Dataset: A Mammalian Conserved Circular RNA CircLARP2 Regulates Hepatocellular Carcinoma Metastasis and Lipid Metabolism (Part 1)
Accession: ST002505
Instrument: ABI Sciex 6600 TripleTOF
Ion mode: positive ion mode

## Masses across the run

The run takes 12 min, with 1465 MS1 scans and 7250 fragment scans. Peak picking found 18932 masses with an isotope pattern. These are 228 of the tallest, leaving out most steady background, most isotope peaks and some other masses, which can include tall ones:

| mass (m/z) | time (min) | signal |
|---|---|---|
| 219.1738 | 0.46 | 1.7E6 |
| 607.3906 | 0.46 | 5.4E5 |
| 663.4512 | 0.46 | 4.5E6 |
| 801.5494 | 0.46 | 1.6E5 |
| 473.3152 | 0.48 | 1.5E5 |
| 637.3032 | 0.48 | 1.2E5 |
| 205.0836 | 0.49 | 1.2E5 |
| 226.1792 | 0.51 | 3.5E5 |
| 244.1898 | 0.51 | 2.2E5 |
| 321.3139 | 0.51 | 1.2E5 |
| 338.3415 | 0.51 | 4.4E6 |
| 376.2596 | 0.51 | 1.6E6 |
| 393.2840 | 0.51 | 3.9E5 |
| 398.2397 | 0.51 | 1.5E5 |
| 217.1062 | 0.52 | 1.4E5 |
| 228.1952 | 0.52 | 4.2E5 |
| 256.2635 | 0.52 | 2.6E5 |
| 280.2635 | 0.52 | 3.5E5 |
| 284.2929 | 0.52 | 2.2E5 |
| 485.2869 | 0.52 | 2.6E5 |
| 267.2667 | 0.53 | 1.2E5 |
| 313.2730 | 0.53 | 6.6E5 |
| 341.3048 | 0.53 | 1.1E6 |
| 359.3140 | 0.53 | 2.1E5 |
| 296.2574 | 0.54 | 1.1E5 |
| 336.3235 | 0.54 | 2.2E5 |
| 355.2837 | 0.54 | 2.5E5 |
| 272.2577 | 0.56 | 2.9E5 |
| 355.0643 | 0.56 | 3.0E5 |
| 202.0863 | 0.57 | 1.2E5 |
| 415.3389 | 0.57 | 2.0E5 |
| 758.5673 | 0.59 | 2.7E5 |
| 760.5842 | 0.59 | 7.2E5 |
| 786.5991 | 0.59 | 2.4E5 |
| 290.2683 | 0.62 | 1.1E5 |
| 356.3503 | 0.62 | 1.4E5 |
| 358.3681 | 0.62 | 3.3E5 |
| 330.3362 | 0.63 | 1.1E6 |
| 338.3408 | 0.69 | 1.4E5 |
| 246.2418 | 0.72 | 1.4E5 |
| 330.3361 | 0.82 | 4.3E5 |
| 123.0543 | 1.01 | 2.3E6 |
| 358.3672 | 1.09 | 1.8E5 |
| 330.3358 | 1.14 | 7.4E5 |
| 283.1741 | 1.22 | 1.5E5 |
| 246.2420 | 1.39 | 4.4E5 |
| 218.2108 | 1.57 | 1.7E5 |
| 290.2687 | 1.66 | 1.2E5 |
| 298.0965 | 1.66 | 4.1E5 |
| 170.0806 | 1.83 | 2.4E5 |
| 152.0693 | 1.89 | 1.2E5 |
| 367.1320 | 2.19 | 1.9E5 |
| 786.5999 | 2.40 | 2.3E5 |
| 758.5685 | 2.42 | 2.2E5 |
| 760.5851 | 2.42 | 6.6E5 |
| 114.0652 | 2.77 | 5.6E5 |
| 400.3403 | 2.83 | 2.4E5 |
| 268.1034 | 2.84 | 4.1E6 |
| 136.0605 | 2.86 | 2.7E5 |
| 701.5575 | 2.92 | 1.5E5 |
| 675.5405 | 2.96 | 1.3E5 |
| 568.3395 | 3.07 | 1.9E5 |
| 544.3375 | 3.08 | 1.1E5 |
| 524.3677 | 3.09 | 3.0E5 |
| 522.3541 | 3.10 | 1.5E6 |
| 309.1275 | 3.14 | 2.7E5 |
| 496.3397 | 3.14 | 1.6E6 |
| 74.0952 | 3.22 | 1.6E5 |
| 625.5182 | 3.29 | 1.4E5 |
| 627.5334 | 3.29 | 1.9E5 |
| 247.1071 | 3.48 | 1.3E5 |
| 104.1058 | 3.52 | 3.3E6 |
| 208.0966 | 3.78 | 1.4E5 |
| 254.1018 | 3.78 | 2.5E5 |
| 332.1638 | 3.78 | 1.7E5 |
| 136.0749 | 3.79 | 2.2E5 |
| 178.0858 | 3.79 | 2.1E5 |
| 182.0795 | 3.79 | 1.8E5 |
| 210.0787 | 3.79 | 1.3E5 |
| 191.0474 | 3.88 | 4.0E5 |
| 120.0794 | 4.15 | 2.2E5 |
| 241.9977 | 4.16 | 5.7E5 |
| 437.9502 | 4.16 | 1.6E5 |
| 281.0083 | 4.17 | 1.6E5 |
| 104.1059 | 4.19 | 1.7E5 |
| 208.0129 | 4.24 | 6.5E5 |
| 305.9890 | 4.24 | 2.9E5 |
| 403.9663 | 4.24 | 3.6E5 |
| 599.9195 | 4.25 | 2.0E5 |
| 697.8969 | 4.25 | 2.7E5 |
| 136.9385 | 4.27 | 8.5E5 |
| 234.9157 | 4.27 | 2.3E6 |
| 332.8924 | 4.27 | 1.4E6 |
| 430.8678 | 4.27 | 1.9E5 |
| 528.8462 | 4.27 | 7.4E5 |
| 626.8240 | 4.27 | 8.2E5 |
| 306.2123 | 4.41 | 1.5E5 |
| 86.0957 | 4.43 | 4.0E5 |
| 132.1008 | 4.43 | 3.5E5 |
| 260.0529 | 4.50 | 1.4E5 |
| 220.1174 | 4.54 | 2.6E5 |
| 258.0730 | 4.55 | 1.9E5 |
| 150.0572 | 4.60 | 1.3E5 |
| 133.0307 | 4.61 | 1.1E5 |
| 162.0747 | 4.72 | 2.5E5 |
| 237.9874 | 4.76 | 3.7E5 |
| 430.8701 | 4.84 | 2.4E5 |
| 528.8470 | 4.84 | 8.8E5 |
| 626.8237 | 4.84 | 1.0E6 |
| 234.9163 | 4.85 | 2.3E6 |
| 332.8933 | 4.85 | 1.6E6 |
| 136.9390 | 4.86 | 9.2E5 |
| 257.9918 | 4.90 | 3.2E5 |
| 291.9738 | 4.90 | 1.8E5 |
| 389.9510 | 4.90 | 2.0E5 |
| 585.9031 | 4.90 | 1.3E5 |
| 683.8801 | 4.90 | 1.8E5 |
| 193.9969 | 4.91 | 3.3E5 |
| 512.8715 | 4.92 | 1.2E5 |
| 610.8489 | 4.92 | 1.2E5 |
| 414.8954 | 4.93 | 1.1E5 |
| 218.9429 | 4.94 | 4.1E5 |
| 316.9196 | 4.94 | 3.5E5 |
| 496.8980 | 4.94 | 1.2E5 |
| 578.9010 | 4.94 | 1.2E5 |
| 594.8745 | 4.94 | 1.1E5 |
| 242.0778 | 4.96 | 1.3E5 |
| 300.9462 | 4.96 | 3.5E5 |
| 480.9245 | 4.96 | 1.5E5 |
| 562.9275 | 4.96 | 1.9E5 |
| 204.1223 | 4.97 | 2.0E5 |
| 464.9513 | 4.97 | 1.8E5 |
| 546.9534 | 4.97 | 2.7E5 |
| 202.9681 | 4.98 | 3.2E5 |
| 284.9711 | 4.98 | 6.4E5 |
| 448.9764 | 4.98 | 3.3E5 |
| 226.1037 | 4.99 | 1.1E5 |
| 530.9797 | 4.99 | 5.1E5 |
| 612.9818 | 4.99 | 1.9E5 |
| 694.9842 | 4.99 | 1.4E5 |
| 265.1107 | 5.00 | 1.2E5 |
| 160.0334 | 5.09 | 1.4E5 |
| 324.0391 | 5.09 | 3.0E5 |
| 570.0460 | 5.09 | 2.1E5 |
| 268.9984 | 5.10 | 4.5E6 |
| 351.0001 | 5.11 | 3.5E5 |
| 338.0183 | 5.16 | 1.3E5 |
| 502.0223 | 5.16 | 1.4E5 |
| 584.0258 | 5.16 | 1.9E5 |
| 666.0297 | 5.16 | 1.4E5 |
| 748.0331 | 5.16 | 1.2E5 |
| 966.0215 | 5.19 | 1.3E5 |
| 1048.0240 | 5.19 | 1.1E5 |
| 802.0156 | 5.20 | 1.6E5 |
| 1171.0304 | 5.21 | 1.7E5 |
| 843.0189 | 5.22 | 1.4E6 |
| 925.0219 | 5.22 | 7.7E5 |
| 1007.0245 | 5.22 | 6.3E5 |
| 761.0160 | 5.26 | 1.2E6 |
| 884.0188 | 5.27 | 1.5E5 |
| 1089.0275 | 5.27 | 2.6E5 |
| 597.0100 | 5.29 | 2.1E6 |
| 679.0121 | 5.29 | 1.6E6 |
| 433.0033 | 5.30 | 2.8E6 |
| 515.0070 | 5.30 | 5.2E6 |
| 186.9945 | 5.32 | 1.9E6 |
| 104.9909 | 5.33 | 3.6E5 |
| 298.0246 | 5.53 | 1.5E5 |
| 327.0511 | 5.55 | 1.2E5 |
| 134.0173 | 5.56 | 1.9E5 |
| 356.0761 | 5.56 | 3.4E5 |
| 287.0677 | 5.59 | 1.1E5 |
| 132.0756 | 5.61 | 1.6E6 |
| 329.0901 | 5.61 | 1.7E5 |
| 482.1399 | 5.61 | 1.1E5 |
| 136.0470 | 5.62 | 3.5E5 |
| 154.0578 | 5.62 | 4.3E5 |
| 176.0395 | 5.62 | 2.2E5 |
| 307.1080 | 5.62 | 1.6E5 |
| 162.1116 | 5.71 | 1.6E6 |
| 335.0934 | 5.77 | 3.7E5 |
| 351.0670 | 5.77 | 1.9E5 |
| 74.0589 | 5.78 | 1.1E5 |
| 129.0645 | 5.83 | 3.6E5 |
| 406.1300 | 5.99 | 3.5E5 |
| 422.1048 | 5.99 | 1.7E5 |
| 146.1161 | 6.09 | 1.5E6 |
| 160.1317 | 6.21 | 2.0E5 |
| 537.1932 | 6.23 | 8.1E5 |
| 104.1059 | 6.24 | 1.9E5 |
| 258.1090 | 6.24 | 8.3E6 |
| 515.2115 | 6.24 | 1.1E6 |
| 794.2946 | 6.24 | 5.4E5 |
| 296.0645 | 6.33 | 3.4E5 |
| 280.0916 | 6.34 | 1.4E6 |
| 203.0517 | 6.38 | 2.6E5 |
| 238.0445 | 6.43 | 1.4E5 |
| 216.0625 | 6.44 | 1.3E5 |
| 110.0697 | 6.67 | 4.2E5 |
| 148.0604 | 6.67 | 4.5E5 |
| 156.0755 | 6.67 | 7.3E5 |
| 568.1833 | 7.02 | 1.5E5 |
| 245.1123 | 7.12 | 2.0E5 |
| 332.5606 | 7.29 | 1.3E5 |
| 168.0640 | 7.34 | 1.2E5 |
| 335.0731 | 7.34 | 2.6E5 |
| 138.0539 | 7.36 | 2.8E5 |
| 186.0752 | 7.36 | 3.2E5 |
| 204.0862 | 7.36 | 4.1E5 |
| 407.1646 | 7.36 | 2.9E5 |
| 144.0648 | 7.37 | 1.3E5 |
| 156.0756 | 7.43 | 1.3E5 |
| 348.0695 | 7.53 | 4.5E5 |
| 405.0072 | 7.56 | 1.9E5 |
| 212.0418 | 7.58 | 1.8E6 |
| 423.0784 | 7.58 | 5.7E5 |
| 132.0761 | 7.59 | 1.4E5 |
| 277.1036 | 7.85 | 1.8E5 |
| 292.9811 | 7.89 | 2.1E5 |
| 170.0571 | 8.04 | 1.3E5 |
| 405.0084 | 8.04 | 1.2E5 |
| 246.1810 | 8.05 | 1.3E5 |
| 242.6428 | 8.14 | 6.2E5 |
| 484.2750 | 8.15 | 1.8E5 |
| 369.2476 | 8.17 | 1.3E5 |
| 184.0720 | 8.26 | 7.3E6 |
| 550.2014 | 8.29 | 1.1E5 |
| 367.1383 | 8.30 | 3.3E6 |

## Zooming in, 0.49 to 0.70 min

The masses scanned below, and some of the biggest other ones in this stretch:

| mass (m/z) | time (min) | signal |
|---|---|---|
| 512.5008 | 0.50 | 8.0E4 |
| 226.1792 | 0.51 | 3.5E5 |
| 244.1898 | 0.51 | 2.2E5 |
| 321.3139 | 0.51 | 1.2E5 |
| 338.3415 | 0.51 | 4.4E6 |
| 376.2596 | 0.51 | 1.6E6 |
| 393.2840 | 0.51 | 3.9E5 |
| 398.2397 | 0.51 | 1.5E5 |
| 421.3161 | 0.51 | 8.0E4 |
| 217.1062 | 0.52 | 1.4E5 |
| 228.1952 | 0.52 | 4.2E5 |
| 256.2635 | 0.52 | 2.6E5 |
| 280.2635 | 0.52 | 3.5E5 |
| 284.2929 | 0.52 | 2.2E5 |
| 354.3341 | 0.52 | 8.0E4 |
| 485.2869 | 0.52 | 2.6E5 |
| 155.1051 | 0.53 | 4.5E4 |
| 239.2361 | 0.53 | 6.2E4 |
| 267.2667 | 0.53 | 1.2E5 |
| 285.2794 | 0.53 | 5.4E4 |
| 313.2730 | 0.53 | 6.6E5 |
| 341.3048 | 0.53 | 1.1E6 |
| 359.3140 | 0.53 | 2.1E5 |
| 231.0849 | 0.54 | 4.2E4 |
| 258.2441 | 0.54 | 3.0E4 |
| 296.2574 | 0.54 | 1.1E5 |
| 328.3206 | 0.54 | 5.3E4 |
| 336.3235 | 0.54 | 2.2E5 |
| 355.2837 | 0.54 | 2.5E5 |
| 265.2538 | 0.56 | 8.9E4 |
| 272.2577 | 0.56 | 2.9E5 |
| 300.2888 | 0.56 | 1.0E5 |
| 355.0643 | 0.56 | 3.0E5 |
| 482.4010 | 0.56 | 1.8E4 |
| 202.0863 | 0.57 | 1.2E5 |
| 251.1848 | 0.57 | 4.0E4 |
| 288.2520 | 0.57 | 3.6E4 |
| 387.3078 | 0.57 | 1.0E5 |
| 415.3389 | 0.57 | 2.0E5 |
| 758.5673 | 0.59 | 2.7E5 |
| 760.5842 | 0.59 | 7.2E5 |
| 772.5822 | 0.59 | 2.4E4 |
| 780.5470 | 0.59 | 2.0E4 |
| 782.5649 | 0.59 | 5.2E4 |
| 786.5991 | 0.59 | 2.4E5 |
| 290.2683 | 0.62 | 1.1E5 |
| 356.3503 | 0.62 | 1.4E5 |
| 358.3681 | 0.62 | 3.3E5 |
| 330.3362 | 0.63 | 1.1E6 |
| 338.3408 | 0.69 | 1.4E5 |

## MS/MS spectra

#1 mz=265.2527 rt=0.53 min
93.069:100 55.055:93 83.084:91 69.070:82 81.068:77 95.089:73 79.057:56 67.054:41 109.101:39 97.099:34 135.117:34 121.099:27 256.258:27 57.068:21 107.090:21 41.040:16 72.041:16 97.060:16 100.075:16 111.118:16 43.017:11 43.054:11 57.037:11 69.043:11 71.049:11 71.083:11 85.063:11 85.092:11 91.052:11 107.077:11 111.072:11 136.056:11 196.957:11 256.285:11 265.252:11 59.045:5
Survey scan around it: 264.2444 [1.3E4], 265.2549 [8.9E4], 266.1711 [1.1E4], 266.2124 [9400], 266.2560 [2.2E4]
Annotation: C18H33O+; most likely C18H34O2 as [M+H-H2O]+. No structure assigned. Class: Fatty Acyls. This scan alone may not settle the call.
Peak formulas, by exact mass: m/z 265.252 precursor | m/z 135.117 C10H15+ | m/z 111.118 C8H15+ | m/z 109.101 C8H13+ | m/z 93.069 C7H9+ | m/z 81.068 C6H9+ | m/z 71.049 C4H7O+ | m/z 69.070 C5H9+ | m/z 67.054 C5H7+ | m/z 55.055 C4H7+ | m/z 43.054 C3H7+ | m/z 43.017 C2H3O+ | m/z 41.040 C3H5+

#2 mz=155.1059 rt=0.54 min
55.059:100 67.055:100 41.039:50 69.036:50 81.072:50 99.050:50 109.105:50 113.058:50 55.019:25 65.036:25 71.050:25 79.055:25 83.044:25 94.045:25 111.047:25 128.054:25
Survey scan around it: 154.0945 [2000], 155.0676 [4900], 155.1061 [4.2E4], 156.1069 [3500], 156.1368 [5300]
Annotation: Best ion formula, uncertain: C9H15O2+. Some main peaks are unassigned, so the spectrum may be mixed.

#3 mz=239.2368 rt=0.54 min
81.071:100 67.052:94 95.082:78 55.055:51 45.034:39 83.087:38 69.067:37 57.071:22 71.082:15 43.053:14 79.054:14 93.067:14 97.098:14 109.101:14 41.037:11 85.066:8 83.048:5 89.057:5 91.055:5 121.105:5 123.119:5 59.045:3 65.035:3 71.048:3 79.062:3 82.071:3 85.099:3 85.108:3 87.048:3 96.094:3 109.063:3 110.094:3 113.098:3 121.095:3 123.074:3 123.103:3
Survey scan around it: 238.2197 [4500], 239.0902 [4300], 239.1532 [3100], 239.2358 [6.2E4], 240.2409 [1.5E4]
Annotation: Ion formula C16H31O+; adduct and structure open. This scan alone may not settle the call. Some main peaks are unassigned, so the spectrum may be mixed.

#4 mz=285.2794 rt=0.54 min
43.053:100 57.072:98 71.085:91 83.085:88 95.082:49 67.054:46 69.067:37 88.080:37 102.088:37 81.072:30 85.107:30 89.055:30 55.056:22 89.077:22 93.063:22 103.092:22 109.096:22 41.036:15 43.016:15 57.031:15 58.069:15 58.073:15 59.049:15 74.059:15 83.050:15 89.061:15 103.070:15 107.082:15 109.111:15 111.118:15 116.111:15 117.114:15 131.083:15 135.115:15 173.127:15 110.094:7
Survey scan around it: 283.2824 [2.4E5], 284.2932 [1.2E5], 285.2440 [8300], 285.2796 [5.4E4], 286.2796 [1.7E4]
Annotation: Best ion formula, uncertain: C18H37O2+. Some main peaks are unassigned, so the spectrum may be mixed.

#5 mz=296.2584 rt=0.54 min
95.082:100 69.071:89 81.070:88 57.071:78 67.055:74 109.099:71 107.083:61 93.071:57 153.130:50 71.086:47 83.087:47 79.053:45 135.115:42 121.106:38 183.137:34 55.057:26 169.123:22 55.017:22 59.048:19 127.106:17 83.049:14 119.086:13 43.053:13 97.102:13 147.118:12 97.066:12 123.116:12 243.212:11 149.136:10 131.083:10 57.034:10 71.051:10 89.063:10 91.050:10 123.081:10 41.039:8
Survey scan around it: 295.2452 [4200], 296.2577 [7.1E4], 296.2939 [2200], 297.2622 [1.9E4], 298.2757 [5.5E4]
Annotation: Ion formula C18H34NO2+; adduct and structure open.
Peak formulas, by exact mass: m/z 243.212 C18H27+ loss of 2 H2O + NH3 | m/z 183.137 C11H19O2+ | m/z 169.123 C10H17O2+ | m/z 147.118 C11H15+ | m/z 123.116 C9H15+ | m/z 123.081 C8H11O+ | m/z 119.086 C9H11+ | m/z 97.102 C7H13+ | m/z 97.066 C6H9O+ | m/z 93.071 C7H9+ | m/z 83.049 C5H7O+ | m/z 81.070 C6H9+ | m/z 79.053 C6H7+ | m/z 71.086 C5H11+ | m/z 69.071 C5H9+ | m/z 67.055 C5H7+ | m/z 59.048 C3H7O+ | m/z 57.071 C4H9+ | m/z 57.034 C3H5O+ | m/z 55.017 C3H3O+ | m/z 43.053 C3H7+ | m/z 41.039 C3H5+

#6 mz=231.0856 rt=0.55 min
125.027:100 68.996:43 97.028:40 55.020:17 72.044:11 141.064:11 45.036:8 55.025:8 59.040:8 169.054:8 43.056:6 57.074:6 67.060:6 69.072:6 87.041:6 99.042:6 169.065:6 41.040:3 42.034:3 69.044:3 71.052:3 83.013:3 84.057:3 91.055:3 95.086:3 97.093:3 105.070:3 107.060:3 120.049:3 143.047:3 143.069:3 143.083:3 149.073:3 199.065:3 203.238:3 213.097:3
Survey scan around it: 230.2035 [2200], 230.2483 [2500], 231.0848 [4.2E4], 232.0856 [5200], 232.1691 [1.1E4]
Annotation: Best ion formula, uncertain: C10H15O6+. This scan alone may not settle the call. Some main peaks are unassigned, so the spectrum may be mixed.

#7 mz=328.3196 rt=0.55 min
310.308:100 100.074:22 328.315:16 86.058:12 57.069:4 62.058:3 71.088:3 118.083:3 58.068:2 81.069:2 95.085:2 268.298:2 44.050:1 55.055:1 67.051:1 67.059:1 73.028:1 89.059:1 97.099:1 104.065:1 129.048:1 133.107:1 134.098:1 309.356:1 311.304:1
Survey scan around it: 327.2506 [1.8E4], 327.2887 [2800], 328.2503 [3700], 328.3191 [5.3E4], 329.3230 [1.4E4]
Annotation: C20H42NO2+; most likely C20H41NO2 as [M+H]+. No structure assigned.
Peak formulas, by exact mass: m/z 310.308 C20H40NO+ loss of H2O

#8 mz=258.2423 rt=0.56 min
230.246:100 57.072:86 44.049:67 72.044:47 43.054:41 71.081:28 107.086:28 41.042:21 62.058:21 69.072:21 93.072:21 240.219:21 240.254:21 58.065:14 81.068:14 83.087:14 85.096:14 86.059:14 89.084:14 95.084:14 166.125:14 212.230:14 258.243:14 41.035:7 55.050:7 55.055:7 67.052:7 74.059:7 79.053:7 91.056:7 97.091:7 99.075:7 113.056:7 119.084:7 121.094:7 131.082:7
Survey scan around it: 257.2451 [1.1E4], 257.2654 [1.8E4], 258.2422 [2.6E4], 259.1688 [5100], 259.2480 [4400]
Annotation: Best ion formula, uncertain: C15H32NO2+.

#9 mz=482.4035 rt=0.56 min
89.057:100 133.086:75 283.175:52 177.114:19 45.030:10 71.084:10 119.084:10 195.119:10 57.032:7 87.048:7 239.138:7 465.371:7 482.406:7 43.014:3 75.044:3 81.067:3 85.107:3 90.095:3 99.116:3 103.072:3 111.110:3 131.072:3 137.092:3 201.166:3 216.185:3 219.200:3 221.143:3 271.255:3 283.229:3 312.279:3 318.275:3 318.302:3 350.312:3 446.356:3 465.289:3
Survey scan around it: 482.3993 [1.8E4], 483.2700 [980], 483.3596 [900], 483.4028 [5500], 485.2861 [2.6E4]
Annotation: C25H56NO7+; most likely C25H52O7 as [M+NH4]+. No structure assigned.
Ranked candidates for C25H52O7 [M+NH4]+: CCCCCCCCCCCCCOCCOCCOCCOCCOCCOCCO (13%) | CCCCCCCCCCCC(C)OCCOCCOCCOCCOCCOCCO (in silico) (7%) | none of these (80%)
Peak formulas, by exact mass: m/z 482.406 precursor | m/z 283.175 C12H27O7+ | m/z 119.084 C9H11+ | m/z 71.084 C5H11+ | m/z 57.032 C3H5O+

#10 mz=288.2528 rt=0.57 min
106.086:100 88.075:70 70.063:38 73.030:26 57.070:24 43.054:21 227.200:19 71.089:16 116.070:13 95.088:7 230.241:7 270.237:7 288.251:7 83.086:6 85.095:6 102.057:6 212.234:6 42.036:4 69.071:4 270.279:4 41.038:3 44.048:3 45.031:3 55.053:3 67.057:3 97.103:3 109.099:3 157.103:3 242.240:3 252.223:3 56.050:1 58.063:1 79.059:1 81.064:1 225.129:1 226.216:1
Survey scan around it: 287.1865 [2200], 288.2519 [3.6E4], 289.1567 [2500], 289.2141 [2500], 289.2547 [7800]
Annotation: Tentatively Lauryl diethanolamide, CCCCCCCCCCCC(=O)N(CCO)CCO or a related isomer (C16H33NO3, [M+H]+). This scan alone may not settle the call.
Peak formulas, by exact mass: m/z 288.251 precursor | m/z 227.200 C14H27O2+ loss of C2H7NO | m/z 116.070 C5H10NO2+ | m/z 106.086 C4H12NO2+ | m/z 88.075 C4H10NO+ | m/z 83.086 C6H11+ | m/z 69.071 C5H9+ | m/z 57.070 C4H9+ | m/z 43.054 C3H7+

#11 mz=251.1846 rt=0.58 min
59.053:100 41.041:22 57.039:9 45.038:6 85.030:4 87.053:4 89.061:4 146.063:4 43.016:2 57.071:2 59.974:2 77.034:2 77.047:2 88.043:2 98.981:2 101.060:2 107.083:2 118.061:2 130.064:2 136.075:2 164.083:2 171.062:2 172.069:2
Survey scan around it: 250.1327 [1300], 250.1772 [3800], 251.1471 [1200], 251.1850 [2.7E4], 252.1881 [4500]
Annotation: Best ion formula, uncertain: C12H27O5+. This scan alone may not settle the call. Some main peaks are unassigned, so the spectrum may be mixed.

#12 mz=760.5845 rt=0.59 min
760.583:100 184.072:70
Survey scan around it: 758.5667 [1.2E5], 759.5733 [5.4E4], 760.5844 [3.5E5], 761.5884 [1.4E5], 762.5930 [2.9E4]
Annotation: C42H83NO8P+; most likely C42H82NO8P as [M+H]+. No structure assigned. Class: Glycerophospholipids. This scan alone may not settle the call.
Peak formulas, by exact mass: m/z 184.072 C5H15NO4P+

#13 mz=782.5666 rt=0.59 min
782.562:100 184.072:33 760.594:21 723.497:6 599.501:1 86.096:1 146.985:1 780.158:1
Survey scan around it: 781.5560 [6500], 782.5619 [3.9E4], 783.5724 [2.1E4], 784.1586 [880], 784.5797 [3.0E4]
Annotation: Comes out with scan 12, and the two masses fit one molecule, C42H82NO8P, as [M+H]+ there and [M+Na]+ here. That would make the ion C42H82NNaO8P+.
Peak formulas, by exact mass: m/z 782.562 precursor | m/z 723.497 C39H73NaO8P+ loss of C3H9N

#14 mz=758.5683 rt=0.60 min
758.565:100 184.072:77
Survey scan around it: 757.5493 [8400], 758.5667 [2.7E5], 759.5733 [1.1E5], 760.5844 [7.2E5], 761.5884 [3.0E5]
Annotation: [M+H]+ of PC 34:2, C42H80NO8P. This scan alone may not settle the call.
Peak formulas, by exact mass: m/z 758.565 precursor | m/z 184.072 C5H15NO4P+

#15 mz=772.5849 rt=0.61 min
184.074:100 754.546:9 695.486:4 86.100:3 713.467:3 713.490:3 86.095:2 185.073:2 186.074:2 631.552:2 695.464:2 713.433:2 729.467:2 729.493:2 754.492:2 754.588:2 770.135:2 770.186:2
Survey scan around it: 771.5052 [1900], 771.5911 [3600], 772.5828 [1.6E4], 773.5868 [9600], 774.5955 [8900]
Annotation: Ion formula C43H83NO8P+; adduct and structure open. This scan alone may not settle the call.

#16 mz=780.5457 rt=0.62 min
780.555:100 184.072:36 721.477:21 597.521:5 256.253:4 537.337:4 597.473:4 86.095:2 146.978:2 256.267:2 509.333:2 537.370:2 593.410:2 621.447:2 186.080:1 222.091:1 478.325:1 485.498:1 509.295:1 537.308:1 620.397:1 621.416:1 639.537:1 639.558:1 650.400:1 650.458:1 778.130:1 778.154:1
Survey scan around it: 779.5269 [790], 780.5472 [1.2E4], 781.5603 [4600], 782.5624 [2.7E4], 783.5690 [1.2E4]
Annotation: Comes out with scan 14, and the two masses fit one molecule, C42H80NO8P, as [M+H]+ there and [M+Na]+ here. From this scan alone: Best ion formula, uncertain: C44H79NO8P+. This scan alone may not settle the call.
Peak formulas, by exact mass: m/z 780.555 precursor | m/z 721.477 C41H70O8P+ loss of C3H9N | m/z 621.447 C33H66O8P+ | m/z 597.521 C40H69O3+ | m/z 537.370 C31H54O5P+ | m/z 184.072 C5H15NO4P+

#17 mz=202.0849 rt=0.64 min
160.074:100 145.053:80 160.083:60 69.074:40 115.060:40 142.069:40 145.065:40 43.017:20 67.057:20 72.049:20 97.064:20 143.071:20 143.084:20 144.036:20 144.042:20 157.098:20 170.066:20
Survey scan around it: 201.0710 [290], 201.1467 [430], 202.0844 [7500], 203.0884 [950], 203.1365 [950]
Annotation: Best ion formula, uncertain: C12H12NO2+. This scan alone may not settle the call. Some main peaks are unassigned, so the spectrum may be mixed.

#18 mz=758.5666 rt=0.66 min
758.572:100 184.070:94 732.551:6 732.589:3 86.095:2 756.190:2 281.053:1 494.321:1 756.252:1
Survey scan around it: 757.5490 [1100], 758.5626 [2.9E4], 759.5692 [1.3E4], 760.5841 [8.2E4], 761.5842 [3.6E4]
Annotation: Best ion formula, uncertain: C42H81NO8P+.

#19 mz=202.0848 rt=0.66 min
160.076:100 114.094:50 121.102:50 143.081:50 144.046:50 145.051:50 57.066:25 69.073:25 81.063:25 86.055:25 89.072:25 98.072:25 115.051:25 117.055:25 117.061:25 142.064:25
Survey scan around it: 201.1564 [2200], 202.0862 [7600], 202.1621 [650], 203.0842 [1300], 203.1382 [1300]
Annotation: Ion formula C12H12NO2+; adduct and structure open. This scan alone may not settle the call. Some main peaks are unassigned, so the spectrum may be mixed.

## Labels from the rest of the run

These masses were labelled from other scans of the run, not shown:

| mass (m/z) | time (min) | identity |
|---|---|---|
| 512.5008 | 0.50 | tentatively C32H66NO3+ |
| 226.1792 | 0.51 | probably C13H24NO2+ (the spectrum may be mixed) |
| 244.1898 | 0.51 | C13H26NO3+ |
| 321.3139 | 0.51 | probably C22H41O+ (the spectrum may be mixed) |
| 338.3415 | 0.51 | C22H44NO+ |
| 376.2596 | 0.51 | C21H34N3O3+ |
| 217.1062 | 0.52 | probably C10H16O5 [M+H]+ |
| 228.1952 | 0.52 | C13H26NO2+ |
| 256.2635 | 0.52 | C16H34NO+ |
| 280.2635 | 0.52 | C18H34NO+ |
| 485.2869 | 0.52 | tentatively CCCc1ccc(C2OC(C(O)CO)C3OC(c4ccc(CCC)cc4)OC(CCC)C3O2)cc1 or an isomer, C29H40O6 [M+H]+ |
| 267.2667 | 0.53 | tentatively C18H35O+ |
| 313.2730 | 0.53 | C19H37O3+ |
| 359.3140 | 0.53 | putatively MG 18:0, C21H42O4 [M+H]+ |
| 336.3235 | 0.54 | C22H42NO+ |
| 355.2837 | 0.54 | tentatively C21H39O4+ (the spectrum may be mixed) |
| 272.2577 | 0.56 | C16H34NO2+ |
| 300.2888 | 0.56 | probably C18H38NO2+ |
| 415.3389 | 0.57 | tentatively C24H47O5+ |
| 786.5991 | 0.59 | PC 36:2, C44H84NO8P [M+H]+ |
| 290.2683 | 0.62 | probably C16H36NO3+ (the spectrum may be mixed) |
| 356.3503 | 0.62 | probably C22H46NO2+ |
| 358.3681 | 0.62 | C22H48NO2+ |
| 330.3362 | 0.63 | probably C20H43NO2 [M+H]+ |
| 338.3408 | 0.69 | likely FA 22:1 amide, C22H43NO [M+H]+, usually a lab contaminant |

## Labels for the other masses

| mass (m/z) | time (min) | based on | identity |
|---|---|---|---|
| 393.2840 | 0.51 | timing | probably [M+NH4]+ of the molecule that gives 376.2596 (C21H33N3O3) |
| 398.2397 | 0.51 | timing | probably [M+Na]+ of the molecule that gives 376.2596 (C21H33N3O3) |
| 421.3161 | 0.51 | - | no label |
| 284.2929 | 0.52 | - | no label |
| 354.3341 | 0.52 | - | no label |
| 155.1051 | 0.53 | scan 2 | tentatively C9H15O2+ (the spectrum may be mixed) |
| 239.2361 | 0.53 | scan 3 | probably C16H31O+ (the spectrum may be mixed) |
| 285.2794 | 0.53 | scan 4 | tentatively C18H37O2+ (the spectrum may be mixed) |
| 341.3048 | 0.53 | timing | probably [M+H-H2O]+ of the molecule that gives 359.3140 (putatively MG 18:0) |
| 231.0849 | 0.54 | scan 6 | tentatively C10H15O6+ (the spectrum may be mixed) |
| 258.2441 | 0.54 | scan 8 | tentatively C15H32NO2+ |
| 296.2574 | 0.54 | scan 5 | C18H34NO2+ |
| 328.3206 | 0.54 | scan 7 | probably C20H41NO2 [M+H]+ |
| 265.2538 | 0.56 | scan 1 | probably C18H34O2 [M+H-H2O]+ |
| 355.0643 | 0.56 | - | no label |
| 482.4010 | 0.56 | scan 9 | probably C25H52O7 [M+NH4]+, in a PEG-type series, so probably a contaminant |
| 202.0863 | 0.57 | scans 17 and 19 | tentatively C12H12NO2+ (the spectrum may be mixed) |
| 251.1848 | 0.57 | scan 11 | tentatively C12H27O5+ (the spectrum may be mixed) |
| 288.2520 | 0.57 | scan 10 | tentatively Lauryl diethanolamide or an isomer, C16H33NO3 [M+H]+, usually a lab contaminant |
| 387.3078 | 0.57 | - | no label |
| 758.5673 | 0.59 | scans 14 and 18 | likely PC 34:2, C42H80NO8P [M+H]+ |
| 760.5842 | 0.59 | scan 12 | probably C42H82NO8P [M+H]+ |
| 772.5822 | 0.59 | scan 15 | probably C43H83NO8P+ |
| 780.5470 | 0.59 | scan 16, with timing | tentatively C44H79NO8P+, though it may just be [M+Na]+ of the molecule that gives 758.5673 (likely PC 34:2) |
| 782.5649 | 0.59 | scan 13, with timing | probably [M+Na]+ of the molecule that gives 760.5842 (C42H82NO8P) |

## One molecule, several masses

- At 0.51 min, 3 masses probably come from one molecule, C21H33N3O3: 376.2596 [M+H]+, 398.2397 [M+Na]+ and 393.2840 [M+NH4]+.
- At 0.53 min, 2 masses probably come from one molecule, putatively MG 18:0 (C21H42O4): 359.3140 [M+H]+ and 341.3048 [M+H-H2O]+.
- At 0.59 min, 2 masses probably come from one molecule, C42H82NO8P: 760.5842 [M+H]+ and 782.5649 [M+Na]+.